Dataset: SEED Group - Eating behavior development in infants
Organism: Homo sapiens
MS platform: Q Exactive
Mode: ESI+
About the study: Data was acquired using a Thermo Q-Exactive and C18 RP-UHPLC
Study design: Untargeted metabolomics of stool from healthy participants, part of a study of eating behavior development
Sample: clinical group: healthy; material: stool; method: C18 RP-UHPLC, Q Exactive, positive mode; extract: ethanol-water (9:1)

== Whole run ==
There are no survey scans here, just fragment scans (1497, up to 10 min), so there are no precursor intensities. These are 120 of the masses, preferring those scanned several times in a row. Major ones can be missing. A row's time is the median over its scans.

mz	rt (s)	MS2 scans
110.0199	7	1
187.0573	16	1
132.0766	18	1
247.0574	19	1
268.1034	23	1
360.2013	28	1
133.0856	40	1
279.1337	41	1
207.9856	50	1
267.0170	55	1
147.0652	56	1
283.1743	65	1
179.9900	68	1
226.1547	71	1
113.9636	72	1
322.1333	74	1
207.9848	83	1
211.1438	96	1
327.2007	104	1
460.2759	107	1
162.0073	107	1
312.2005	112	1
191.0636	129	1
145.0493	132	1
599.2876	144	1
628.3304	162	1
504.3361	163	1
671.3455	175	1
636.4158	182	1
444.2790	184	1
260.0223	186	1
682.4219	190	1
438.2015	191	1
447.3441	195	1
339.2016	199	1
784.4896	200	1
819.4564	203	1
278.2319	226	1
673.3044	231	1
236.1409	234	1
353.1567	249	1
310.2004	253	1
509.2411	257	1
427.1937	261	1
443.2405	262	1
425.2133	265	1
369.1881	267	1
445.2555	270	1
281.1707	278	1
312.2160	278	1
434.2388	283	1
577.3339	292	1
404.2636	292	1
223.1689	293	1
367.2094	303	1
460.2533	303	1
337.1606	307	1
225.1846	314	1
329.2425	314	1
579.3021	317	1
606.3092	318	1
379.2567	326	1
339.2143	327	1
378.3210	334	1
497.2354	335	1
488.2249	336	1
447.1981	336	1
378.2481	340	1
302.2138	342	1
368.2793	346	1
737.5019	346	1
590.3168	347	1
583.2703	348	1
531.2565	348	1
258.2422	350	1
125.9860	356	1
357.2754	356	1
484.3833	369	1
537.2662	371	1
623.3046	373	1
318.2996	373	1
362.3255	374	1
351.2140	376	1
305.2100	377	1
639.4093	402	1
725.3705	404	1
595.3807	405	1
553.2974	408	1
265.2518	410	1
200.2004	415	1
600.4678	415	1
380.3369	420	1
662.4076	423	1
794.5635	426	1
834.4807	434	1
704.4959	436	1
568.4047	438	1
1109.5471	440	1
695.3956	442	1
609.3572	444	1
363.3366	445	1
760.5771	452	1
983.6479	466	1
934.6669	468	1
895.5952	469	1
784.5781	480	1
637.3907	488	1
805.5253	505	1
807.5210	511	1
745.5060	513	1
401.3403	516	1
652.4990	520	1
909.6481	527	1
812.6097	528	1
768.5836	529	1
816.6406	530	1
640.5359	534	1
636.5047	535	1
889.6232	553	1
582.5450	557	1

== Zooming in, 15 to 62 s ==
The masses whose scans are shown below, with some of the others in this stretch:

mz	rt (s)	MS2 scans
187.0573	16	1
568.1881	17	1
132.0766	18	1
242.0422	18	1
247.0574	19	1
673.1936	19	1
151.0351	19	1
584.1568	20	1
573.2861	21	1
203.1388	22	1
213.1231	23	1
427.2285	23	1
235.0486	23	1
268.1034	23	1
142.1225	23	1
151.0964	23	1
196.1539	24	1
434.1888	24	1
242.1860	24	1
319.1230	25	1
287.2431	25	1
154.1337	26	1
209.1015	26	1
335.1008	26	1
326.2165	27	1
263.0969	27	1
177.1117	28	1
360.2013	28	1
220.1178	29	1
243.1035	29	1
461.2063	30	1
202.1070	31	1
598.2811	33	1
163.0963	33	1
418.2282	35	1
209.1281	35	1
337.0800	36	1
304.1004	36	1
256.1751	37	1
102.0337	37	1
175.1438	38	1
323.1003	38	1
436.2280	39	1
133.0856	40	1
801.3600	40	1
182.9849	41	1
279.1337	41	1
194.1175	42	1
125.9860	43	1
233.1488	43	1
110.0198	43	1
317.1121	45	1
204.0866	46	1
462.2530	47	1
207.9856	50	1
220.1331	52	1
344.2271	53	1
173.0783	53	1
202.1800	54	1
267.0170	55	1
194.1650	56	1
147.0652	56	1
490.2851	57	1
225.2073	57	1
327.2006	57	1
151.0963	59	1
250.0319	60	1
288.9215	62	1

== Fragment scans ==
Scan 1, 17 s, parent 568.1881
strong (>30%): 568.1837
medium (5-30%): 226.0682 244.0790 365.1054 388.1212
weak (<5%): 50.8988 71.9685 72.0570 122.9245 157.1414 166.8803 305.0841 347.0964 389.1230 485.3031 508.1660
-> Glycan Lacto-N-triaose, CC(=O)NC1C(OC2C(O)C(CO)OC(OC3C(CO)OC(O)C(O)C3O)C2O)OC(CO)C(O)C1O or a close isomer (C20H35NO16, [M+Na]+). Likely class: Organooxygen compounds.
Annotated peaks:
- 226.0682: C8H13NNaO5+
- 244.0790: C8H15NNaO6+
- 305.0841: C10H18NaO9+
- 365.1054: C12H22NaO11+
- 388.1212: C14H23NNaO10+ (C6H12O6 lost)
- 568.1837: C20H35NNaO16+ (precursor)

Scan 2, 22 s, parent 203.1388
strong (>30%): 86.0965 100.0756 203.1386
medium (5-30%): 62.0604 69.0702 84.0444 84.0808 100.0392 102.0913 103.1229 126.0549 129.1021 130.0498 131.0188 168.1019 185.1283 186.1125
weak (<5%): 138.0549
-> Composition C9H19N2O3+; not identified further.
Annotated peaks:
- 62.0604: C2H8NO+ (C7H11NO2 lost)
- 69.0702: C5H9+ (C4H10N2O3 lost)
- 84.0444: C4H6NO+ (C5H13NO2 lost)
- 84.0808: C5H10N+ (C4H9NO3 lost)
- 86.0965: C5H12N+ (C4H7NO3 lost)
- 100.0392: C4H6NO2+ (C5H13NO lost)
- 100.0756: C5H10NO+ (C4H9NO2 lost)
- 102.0913: C5H12NO+ (C4H7NO2 lost)
- 103.1229: C5H15N2+ (C4H4O3 lost)
- 126.0549: C6H8NO2+
- 129.1021: C6H13N2O+ (C3H6O2 lost)
- 130.0498: C5H8NO3+ (C4H11N lost)
- 168.1019: C9H14NO2+ (H2O + NH3 lost)
- 185.1283: C9H17N2O2+ (H2O lost)
- 186.1125: C9H16NO3+ (NH3 lost)
- 203.1386: C9H19N2O3+ (precursor)

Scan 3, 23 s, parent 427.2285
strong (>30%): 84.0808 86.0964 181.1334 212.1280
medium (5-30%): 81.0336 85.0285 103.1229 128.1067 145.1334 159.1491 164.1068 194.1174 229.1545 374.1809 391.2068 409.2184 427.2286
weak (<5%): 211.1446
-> Likely formula C17H34N2O10 ([M+H]+, ion C17H35N2O10+). Likely class: Organooxygen compounds.
Annotated peaks:
- 81.0336: C5H5O+
- 84.0808: C5H10N+
- 85.0285: C4H5O2+
- 86.0964: C5H12N+
- 103.1229: C5H15N2+
- 128.1067: C7H14NO+
- 145.1334: C7H17N2O+
- 159.1491: C8H19N2O+
- 164.1068: C10H14NO+
- 181.1334: C10H17N2O+
- 194.1174: C11H16NO2+
- 212.1280: C11H18NO3+
- 229.1545: C11H21N2O3+ (C6H14O7 lost)
- 374.1809: C17H28NO8+ (2 H2O + NH3 lost)
- 391.2068: C17H31N2O8+ (2 H2O lost)
- 409.2184: C17H33N2O9+ (H2O lost)
- 427.2286: C17H35N2O10+ (precursor)

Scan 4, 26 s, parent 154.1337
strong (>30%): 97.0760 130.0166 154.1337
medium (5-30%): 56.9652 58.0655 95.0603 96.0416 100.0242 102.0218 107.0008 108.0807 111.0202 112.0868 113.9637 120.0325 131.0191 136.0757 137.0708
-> Likely formula C8H15N3 ([M+H]+, ion C8H16N3+).
Annotated peaks:
- 58.0655: C3H8N+ (C5H8N2 lost)
- 95.0603: C5H7N2+ (C3H9N lost)
- 97.0760: C5H9N2+ (C3H7N lost)
- 108.0807: C7H10N+ (CH6N2 lost)
- 112.0868: C5H10N3+ (C3H6 lost)
- 154.1337: C8H16N3+ (precursor)

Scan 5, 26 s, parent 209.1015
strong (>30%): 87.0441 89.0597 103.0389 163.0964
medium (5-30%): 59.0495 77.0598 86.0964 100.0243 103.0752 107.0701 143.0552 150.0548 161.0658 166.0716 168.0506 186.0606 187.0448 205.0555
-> Composition C8H17O6+; not identified further.
Annotated peaks:
- 59.0495: C3H7O+ (C5H10O5 lost)
- 77.0598: C3H9O2+ (C5H8O4 lost)
- 87.0441: C4H7O2+ (C4H10O4 lost)
- 89.0597: C4H9O2+ (C4H8O4 lost)
- 103.0389: C4H7O3+ (C4H10O3 lost)
- 103.0752: C5H11O2+ (C3H6O4 lost)
- 107.0701: C4H11O3+ (C4H6O3 lost)
- 163.0964: C7H15O4+ (CH2O2 lost)

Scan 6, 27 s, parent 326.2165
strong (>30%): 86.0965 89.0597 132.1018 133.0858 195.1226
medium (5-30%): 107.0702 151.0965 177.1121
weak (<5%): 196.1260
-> Composition C14H32NO7+; not identified further. Another ion of the same compound would help confirm this.
Annotated peaks:
- 86.0965: C5H12N+
- 89.0597: C4H9O2+
- 107.0702: C4H11O3+
- 132.1018: C6H14NO2+ (C8H18O5 lost)
- 151.0965: C6H15O4+ (C8H17NO3 lost)
- 177.1121: C8H17O4+ (C6H15NO3 lost)
- 195.1226: C8H19O5+ (C6H13NO2 lost)

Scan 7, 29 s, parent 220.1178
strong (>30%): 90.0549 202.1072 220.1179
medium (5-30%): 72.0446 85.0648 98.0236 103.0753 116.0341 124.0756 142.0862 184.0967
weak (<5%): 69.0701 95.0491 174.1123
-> [M+H]+ of pantothenic acid (C9H17NO5); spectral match. CC(C)(CO)C(O)C(=O)NCCC(=O)O. Compound class: Organic oxygen compounds / Organooxygen compounds.
Annotated peaks:
- 69.0701: C5H9+ (C4H9NO5 lost)
- 72.0446: C3H6NO+ (C6H12O4 lost)
- 85.0648: C5H9O+ (C4H9NO4 lost)
- 90.0549: C3H8NO2+ (C6H10O3 lost)
- 95.0491: C6H7O+
- 98.0236: C4H4NO2+
- 103.0753: C5H11O2+ (*C(O)C(C)(C)CO)
- 116.0341: C4H6NO3+ (*C(=O)NCCC(=O)O)
- 124.0756: C7H10NO+
- 142.0862: C7H12NO2+ (C2H6O3 lost)
- 174.1123: C8H16NO3+ (CH2O2 lost)
- 184.0967: C9H14NO3+ (2 H2O lost)
- 202.1072: C9H16NO4+ (H2O lost)
- 220.1179: C9H18NO5+ (precursor)

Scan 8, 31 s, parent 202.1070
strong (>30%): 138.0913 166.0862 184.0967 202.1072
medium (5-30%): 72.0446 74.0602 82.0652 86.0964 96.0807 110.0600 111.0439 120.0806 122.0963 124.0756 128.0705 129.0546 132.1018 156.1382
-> Elutes with scan 7, and together they fit one molecule, C9H17NO5, as [M+H]+ there and [M+H-H2O]+ here. So this ion is probably C9H16NO4+.
Annotated peaks:
- 72.0446: C3H6NO+ (C6H10O3 lost)
- 74.0602: C3H8NO+ (C6H8O3 lost)
- 82.0652: C5H8N+ (C4H8O4 lost)
- 86.0964: C5H12N+ (C4H4O4 lost)
- 96.0807: C6H10N+ (C3H6O4 lost)
- 110.0600: C6H8NO+ (C3H8O3 lost)
- 111.0439: C6H7O2+ (C3H9NO2 lost)
- 120.0806: C8H10N+
- 122.0963: C8H12N+ (CH4O4 lost)
- 124.0756: C7H10NO+ (C2H6O3 lost)
- 128.0705: C6H10NO2+ (C3H6O2 lost)
- 129.0546: C6H9O3+ (C3H7NO lost)
- 132.1018: C6H14NO2+ (C3H2O2 lost)
- 138.0913: C8H12NO+ (CH2O2 + H2O lost)
- 166.0862: C9H12NO2+ (2 H2O lost)
- 184.0967: C9H14NO3+ (H2O lost)
- 202.1072: C9H16NO4+ (precursor)

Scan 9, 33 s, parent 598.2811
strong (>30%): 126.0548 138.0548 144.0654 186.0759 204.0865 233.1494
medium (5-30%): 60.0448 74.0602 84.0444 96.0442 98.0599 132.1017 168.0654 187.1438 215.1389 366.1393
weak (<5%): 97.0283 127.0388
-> Likely formula C24H43N3O14 ([M+H]+, ion C24H44N3O14+). Likely class: Organooxygen compounds.
Annotated peaks:
- 60.0448: C2H6NO+
- 74.0602: C3H8NO+
- 84.0444: C4H6NO+
- 96.0442: C5H6NO+
- 97.0283: C5H5O2+
- 98.0599: C5H8NO+
- 126.0548: C6H8NO2+
- 127.0388: C6H7O3+
- 132.1017: C6H14NO2+
- 138.0548: C7H8NO2+
- 144.0654: C6H10NO3+
- 168.0654: C8H10NO3+
- 186.0759: C8H12NO4+
- 187.1438: C9H19N2O2+
- 204.0865: C8H14NO5+
- 215.1389: C10H19N2O3+
- 233.1494: C10H21N2O4+
- 366.1393: C14H24NO10+
Structure candidates for C24H43N3O14 [M+H]+, most likely first:
- CCC(C)C(NC(=O)C(N)C(C)OC1OC(CO)C(O)C(OC2OC(CO)C(O)C(O)C2O)C1NC(C)=O)C(=O)O (in silico), p=0.08
- CC(=O)NC1C(OC(C)C(N)C(=O)NC(CC(C)C)C(=O)O)OC(CO)C(O)C1OC1OC(CO)C(O)C(O)C1O (in silico), p=0.04
- other, p=0.88

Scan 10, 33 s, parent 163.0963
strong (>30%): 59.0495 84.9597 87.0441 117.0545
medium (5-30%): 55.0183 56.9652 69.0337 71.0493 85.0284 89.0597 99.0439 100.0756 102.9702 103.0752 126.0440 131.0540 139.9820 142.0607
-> Likely formula C7H14O4 ([M+H]+, ion C7H15O4+).
Annotated peaks:
- 55.0183: C3H3O+
- 59.0495: C3H7O+ (C4H8O3 lost)
- 69.0337: C4H5O+
- 71.0493: C4H7O+ (C3H8O3 lost)
- 85.0284: C4H5O2+
- 87.0441: C4H7O2+ (C3H8O2 lost)
- 89.0597: C4H9O2+ (C3H6O2 lost)
- 99.0439: C5H7O2+
- 103.0752: C5H11O2+ (C2H4O2 lost)
- 117.0545: C5H9O3+ (C2H6O lost)
Structure candidates for C7H14O4 [M+H]+, most likely first:
- CC(O)CC(=O)OCCCO (in silico), p=0.09
- [(2S)-2-hydroxypropyl] (3R)-3-hydroxybutanoate, CC(O)COC(=O)CC(C)O, p=0.08
- other, p=0.83

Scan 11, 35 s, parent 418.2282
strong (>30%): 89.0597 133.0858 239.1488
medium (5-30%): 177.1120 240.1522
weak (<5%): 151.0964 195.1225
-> Likely formula C16H32O11 ([M+NH4]+, ion C16H36NO11+). Likely class: Organooxygen compounds.
Annotated peaks:
- 89.0597: C4H9O2+
- 151.0964: C6H15O4+
- 177.1120: C8H17O4+
- 239.1488: C10H23O6+ (C6H13NO5 lost)
Structure candidates for C16H32O11 [M+NH4]+, most likely first:
- OCCOCCOCCOCCOCCOC1OC(CO)C(O)C(O)C1O (in silico), p=0.20
- other, p=0.80

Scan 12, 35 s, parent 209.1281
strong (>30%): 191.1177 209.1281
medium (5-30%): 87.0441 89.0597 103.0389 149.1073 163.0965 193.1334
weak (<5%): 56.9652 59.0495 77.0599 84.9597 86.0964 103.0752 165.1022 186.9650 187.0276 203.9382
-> Composition C11H17N2O2+; not identified further.
Annotated peaks:
- 59.0495: C3H7O+ (C8H10N2O lost)
- 77.0599: C3H9O2+ (C8H8N2 lost)
- 86.0964: C5H12N+ (C6H5NO2 lost)
- 87.0441: C4H7O2+ (C7H10N2 lost)
- 103.0752: C5H11O2+ (C6H6N2 lost)
- 149.1073: C9H13N2+ (C2H4O2 lost)
- 165.1022: C9H13N2O+ (C2H4O lost)
- 191.1177: C11H15N2O+ (H2O lost)
- 209.1281: C11H17N2O2+ (precursor)

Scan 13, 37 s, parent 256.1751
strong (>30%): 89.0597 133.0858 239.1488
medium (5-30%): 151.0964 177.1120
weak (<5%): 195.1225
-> Tentative: pentaethylene glycol (C10H22O6, [M+NH4]+), OCCOCCOCCOCCOCCO, or a close isomer.
Annotated peaks:
- 89.0597: C4H9O2+
- 177.1120: C8H17O4+

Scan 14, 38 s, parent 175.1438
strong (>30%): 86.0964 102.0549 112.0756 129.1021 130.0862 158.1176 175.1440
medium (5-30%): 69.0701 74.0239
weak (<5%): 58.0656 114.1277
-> Likely formula C8H18N2O2 ([M+H]+, ion C8H19N2O2+).
Annotated peaks:
- 69.0701: C5H9+ (C3H10N2O2 lost)
- 74.0239: C2H4NO2+ (C6H15N lost)
- 86.0964: C5H12N+ (C3H7NO2 lost)
- 102.0549: C4H8NO2+ (C4H11N lost)
- 112.0756: C6H10NO+
- 129.1021: C6H13N2O+ (C2H6O lost)
- 130.0862: C6H12NO2+ (C2H7N lost)
- 158.1176: C8H16NO2+ (NH3 lost)
- 175.1440: C8H19N2O2+ (precursor)
Structure candidates for C8H18N2O2 [M+H]+, most likely first:
- ethyl N-(5-aminopentyl)carbamate, CCOC(=O)NCCCCCN, p=0.13
- CC(O)C(=O)NCCCCCN (in silico), p=0.07
- other, p=0.80

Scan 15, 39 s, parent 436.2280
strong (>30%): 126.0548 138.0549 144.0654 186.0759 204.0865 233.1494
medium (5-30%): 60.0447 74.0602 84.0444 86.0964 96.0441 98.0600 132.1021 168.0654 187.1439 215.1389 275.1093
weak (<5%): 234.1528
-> Likely formula C18H33N3O9 ([M+H]+, ion C18H34N3O9+). Likely class: Organooxygen compounds.
Annotated peaks:
- 60.0447: C2H6NO+
- 74.0602: C3H8NO+
- 84.0444: C4H6NO+
- 86.0964: C5H12N+
- 96.0441: C5H6NO+
- 98.0600: C5H8NO+
- 126.0548: C6H8NO2+
- 132.1021: C6H14NO2+
- 138.0549: C7H8NO2+
- 144.0654: C6H10NO3+
- 168.0654: C8H10NO3+
- 186.0759: C8H12NO4+
- 187.1439: C9H19N2O2+
- 204.0865: C8H14NO5+
- 215.1389: C10H19N2O3+
- 233.1494: C10H21N2O4+
- 275.1093: C7H19N2O9+ (C11H15N lost)
Structure candidates for C18H33N3O9 [M+H]+, most likely first:
- CC(=O)NC1C(OC(C)C(N)C(=O)NC(CC(C)C)C(=O)O)OC(CO)C(O)C1O (in silico), p=0.10
- CCC(C)C(NC(=O)C(N)C(C)OC1OC(CO)C(O)C(O)C1NC(C)=O)C(=O)O (in silico), p=0.06
- other, p=0.84

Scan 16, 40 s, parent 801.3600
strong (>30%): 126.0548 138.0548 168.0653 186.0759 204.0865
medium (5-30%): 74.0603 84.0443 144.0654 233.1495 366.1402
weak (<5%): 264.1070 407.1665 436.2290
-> Likely formula C32H56N4O19 ([M+H]+, ion C32H57N4O19+). Likely class: Organooxygen compounds.
Annotated peaks:
- 74.0603: C3H8NO+
- 84.0443: C4H6NO+
- 126.0548: C6H8NO2+
- 138.0548: C7H8NO2+
- 144.0654: C6H10NO3+
- 168.0653: C8H10NO3+
- 186.0759: C8H12NO4+
- 204.0865: C8H14NO5+
- 233.1495: C10H21N2O4+
- 366.1402: C14H24NO10+
- 407.1665: C16H27N2O10+

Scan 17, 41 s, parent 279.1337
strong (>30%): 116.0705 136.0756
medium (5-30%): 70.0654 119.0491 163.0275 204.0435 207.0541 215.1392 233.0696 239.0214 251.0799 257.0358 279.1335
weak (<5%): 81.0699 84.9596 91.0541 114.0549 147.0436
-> C14H18N2O4, [M+H]+: tyrosyl-proline or an isomer (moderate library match). NC(Cc1ccc(O)cc1)C(=O)N1CCCC1C(=O)O. Compound class: Organic acids and derivatives > Carboxylic acids and derivatives.
Annotated peaks:
- 70.0654: C4H8N+
- 91.0541: C7H7+ (C7H12N2O4 lost)
- 114.0549: C5H8NO2+ (C9H11NO2 lost)
- 116.0705: C5H10NO2+ (C9H9NO2 lost)
- 119.0491: C8H7O+ (C6H12N2O3 lost)
- 136.0756: C8H10NO+ (C6H9NO3 lost)
- 147.0436: C9H7O2+ (C5H12N2O2 lost)
- 279.1335: C14H19N2O4+ (precursor)

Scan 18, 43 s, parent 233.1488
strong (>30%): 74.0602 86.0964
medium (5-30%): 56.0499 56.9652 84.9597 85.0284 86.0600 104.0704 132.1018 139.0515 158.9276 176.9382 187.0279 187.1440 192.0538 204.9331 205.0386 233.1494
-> Likely formula C10H20N2O4 ([M+H]+, ion C10H21N2O4+). Likely class: Carboxylic acids and derivatives.
Annotated peaks:
- 56.0499: C3H6N+ (C7H15NO4 lost)
- 74.0602: C3H8NO+ (C7H13NO3 lost)
- 85.0284: C4H5O2+ (C6H16N2O2 lost)
- 86.0600: C4H8NO+ (C6H13NO3 lost)
- 86.0964: C5H12N+ (C5H9NO4 lost)
- 104.0704: C4H10NO2+ (C6H11NO2 lost)
- 132.1018: C6H14NO2+ (C4H7NO2 lost)
- 187.1440: C9H19N2O2+ (CH2O2 lost)
- 233.1494: C10H21N2O4+ (precursor)
Structure candidates for C10H20N2O4 [M+H]+, most likely first:
- Threonylleucine, CC(C)CC(NC(=O)C(N)C(C)O)C(=O)O, p=0.17
- Thr-Ile, CCC(C)C(NC(=O)C(N)C(C)O)C(=O)O, p=0.08
- other, p=0.75

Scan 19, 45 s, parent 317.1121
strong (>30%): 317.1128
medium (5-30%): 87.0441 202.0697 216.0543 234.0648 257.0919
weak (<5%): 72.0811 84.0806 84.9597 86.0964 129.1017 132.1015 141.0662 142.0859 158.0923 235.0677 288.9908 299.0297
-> Neutral losses: C2H4O2 to 257.0919. Low-mass fragments fit 87.0441 C4H7O2+, 86.0964 C5H12N+, 84.0806 C5H10N+, 72.0811 C4H10N+. Commonly read as 86.0964 (leucine or isoleucine immonium), 84.0806 (lysine or pipecolate immonium), though other structures fit.

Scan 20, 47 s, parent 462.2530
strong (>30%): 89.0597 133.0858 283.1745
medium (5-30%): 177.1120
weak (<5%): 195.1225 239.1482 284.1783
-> Likely formula C18H36O12 ([M+NH4]+, ion C18H40NO12+). Likely class: Organooxygen compounds.
Annotated peaks:
- 89.0597: C4H9O2+
- 177.1120: C8H17O4+
- 195.1225: C8H19O5+
- 283.1745: C12H27O7+ (C6H13NO5 lost)
Structure candidates for C18H36O12 [M+NH4]+, most likely first:
- OCCOCCOCCOCCOCCOCCOC1OC(CO)C(O)C(O)C1O (in silico), p=0.20
- other, p=0.80

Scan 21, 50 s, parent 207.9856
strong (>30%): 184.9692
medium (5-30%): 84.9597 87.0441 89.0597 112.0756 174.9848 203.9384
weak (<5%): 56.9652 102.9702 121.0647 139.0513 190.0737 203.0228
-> Probably not a sample metabolite as such: calcium adduct ion, CaC6H6N3OS+.

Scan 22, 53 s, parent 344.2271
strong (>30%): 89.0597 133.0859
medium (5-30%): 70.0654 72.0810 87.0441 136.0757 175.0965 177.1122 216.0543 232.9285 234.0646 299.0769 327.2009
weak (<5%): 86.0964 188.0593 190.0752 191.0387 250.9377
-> [M+NH4]+ of C14H30O8: heptaethylene glycol, OCCOCCOCCOCCOCCOCCOCCO. Likely class: Organooxygen compounds.
Annotated peaks:
- 87.0441: C4H7O2+
- 89.0597: C4H9O2+ (*CCOCCO)
- 175.0965: C8H15O4+
- 177.1122: C8H17O4+ (*CCOCCOCCOCCO)
- 327.2009: C14H31O8+ (NH3 lost)
Structure candidates for C14H30O8 [M+NH4]+, most likely first:
- heptaethylene glycol, OCCOCCOCCOCCOCCOCCOCCO, p=0.91
- other, p=0.09

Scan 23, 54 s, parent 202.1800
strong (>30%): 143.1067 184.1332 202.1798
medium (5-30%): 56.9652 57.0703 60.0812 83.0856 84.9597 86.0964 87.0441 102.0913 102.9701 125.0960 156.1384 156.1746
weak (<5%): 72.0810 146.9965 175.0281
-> Composition C11H24NO2+; not identified further.
Annotated peaks:
- 57.0703: C4H9+ (C7H15NO2 lost)
- 60.0812: C3H10N+ (C8H14O2 lost)
- 72.0810: C4H10N+ (C7H14O2 lost)
- 83.0856: C6H11+ (C5H13NO2 lost)
- 86.0964: C5H12N+ (C6H12O2 lost)
- 87.0441: C4H7O2+ (C7H17N lost)
- 102.0913: C5H12NO+ (C6H12O lost)
- 125.0960: C8H13O+
- 143.1067: C8H15O2+ (C3H9N lost)
- 156.1384: C9H18NO+ (C2H6O lost)
- 156.1746: C10H22N+ (CH2O2 lost)
- 202.1798: C11H24NO2+ (precursor)

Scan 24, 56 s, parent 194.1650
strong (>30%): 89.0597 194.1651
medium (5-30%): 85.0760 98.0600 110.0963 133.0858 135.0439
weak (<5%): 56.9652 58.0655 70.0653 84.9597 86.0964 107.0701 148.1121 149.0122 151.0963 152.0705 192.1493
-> Tentative composition C11H20N3+.

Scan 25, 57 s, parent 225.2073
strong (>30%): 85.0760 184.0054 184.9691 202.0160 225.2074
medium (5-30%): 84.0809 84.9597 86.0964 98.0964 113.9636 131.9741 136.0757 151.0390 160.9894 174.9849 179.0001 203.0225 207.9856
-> Low-mass fragments fit 98.0964 C6H12N+, 86.0964 C5H12N+, 85.0760 C4H9N2+, 84.0809 C5H10N+.

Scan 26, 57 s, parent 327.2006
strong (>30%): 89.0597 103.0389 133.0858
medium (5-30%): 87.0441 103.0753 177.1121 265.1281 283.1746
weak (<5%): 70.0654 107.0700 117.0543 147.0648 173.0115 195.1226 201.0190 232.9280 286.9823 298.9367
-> [M+H]+ of C14H30O8: heptaethylene glycol, OCCOCCOCCOCCOCCOCCOCCO. Likely class: Organooxygen compounds.
Annotated peaks:
- 87.0441: C4H7O2+
- 89.0597: C4H9O2+ (*CCOCCO)
- 103.0389: C4H7O3+
- 103.0753: C5H11O2+
- 177.1121: C8H17O4+ (*CCOCCOCCOCCO)
- 265.1281: C11H21O7+
- 283.1746: C12H27O7+ (C2H4O lost)
Structure candidates for C14H30O8 [M+H]+, most likely first:
- heptaethylene glycol, OCCOCCOCCOCCOCCOCCOCCO, p=0.93
- other, p=0.07

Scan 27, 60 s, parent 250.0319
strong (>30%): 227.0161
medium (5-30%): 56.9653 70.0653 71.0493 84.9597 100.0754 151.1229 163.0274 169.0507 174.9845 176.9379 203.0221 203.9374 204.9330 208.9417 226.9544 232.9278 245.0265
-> Low-mass fragments fit 71.0493 C4H7O+.

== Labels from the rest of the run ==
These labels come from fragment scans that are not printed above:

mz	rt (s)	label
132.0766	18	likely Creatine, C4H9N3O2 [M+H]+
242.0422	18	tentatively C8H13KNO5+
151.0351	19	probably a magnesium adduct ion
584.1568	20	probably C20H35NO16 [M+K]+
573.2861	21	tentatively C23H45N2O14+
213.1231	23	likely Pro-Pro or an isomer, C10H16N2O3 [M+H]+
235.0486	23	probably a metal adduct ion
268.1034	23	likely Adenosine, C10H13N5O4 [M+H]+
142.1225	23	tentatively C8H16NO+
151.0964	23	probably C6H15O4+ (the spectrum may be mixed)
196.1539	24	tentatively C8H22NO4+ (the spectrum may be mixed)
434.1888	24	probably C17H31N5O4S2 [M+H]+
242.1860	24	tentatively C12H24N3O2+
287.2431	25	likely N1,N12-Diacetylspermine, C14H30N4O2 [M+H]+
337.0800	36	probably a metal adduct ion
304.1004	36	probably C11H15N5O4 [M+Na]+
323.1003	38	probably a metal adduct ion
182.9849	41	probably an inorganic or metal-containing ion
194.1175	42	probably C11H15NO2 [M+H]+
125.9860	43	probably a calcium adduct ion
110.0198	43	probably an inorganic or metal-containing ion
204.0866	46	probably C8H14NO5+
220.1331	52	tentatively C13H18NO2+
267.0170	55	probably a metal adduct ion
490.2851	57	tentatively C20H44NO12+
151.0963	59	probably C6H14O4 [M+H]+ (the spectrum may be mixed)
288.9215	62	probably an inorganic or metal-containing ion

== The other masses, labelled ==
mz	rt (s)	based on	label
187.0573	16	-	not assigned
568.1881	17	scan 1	Glycan Lacto-N-triaose or an isomer, C20H35NO16 [M+Na]+
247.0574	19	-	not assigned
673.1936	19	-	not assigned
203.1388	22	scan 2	C9H19N2O3+
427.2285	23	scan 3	probably C17H34N2O10 [M+H]+
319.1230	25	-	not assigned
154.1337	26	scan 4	probably C8H15N3 [M+H]+
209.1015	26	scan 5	C8H17O6+
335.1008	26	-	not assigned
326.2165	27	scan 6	probably C14H32NO7+
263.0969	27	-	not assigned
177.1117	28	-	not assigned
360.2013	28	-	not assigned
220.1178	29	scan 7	putatively pantothenic acid, C9H17NO5 [M+H]+
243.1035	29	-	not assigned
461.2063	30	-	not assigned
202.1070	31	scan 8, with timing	probably [M+H-H2O]+ of the molecule that gives 220.1178 (putatively pantothenic acid)
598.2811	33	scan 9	probably C24H43N3O14 [M+H]+
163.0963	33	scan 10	probably C7H14O4 [M+H]+
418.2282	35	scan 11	probably C16H32O11 [M+NH4]+
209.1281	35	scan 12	C11H17N2O2+
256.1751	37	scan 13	tentatively pentaethylene glycol or an isomer, C10H22O6 [M+NH4]+, usually a lab contaminant
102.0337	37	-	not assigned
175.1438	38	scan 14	probably C8H18N2O2 [M+H]+
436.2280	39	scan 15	probably C18H33N3O9 [M+H]+
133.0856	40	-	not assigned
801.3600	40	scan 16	probably C32H56N4O19 [M+H]+
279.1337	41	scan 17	tentatively tyrosyl-proline or an isomer, C14H18N2O4 [M+H]+
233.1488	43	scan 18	probably C10H20N2O4 [M+H]+
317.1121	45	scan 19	not assigned
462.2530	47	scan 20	probably C18H36O12 [M+NH4]+
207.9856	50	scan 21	probably a calcium adduct ion
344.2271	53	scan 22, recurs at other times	heptaethylene glycol, C14H30O8 [M+NH4]+, usually a lab contaminant (perhaps background, or a peak's tail)
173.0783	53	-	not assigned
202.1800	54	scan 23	C11H24NO2+
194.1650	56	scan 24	tentatively C11H20N3+
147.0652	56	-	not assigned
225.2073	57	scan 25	not assigned
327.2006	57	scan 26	heptaethylene glycol, C14H30O8 [M+H]+, usually a lab contaminant
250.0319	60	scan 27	not assigned

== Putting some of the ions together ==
- At 29 s, 2 masses probably come from one molecule, putatively pantothenic acid (C9H17NO5): 220.1178 [M+H]+ and 202.1070 [M+H-H2O]+.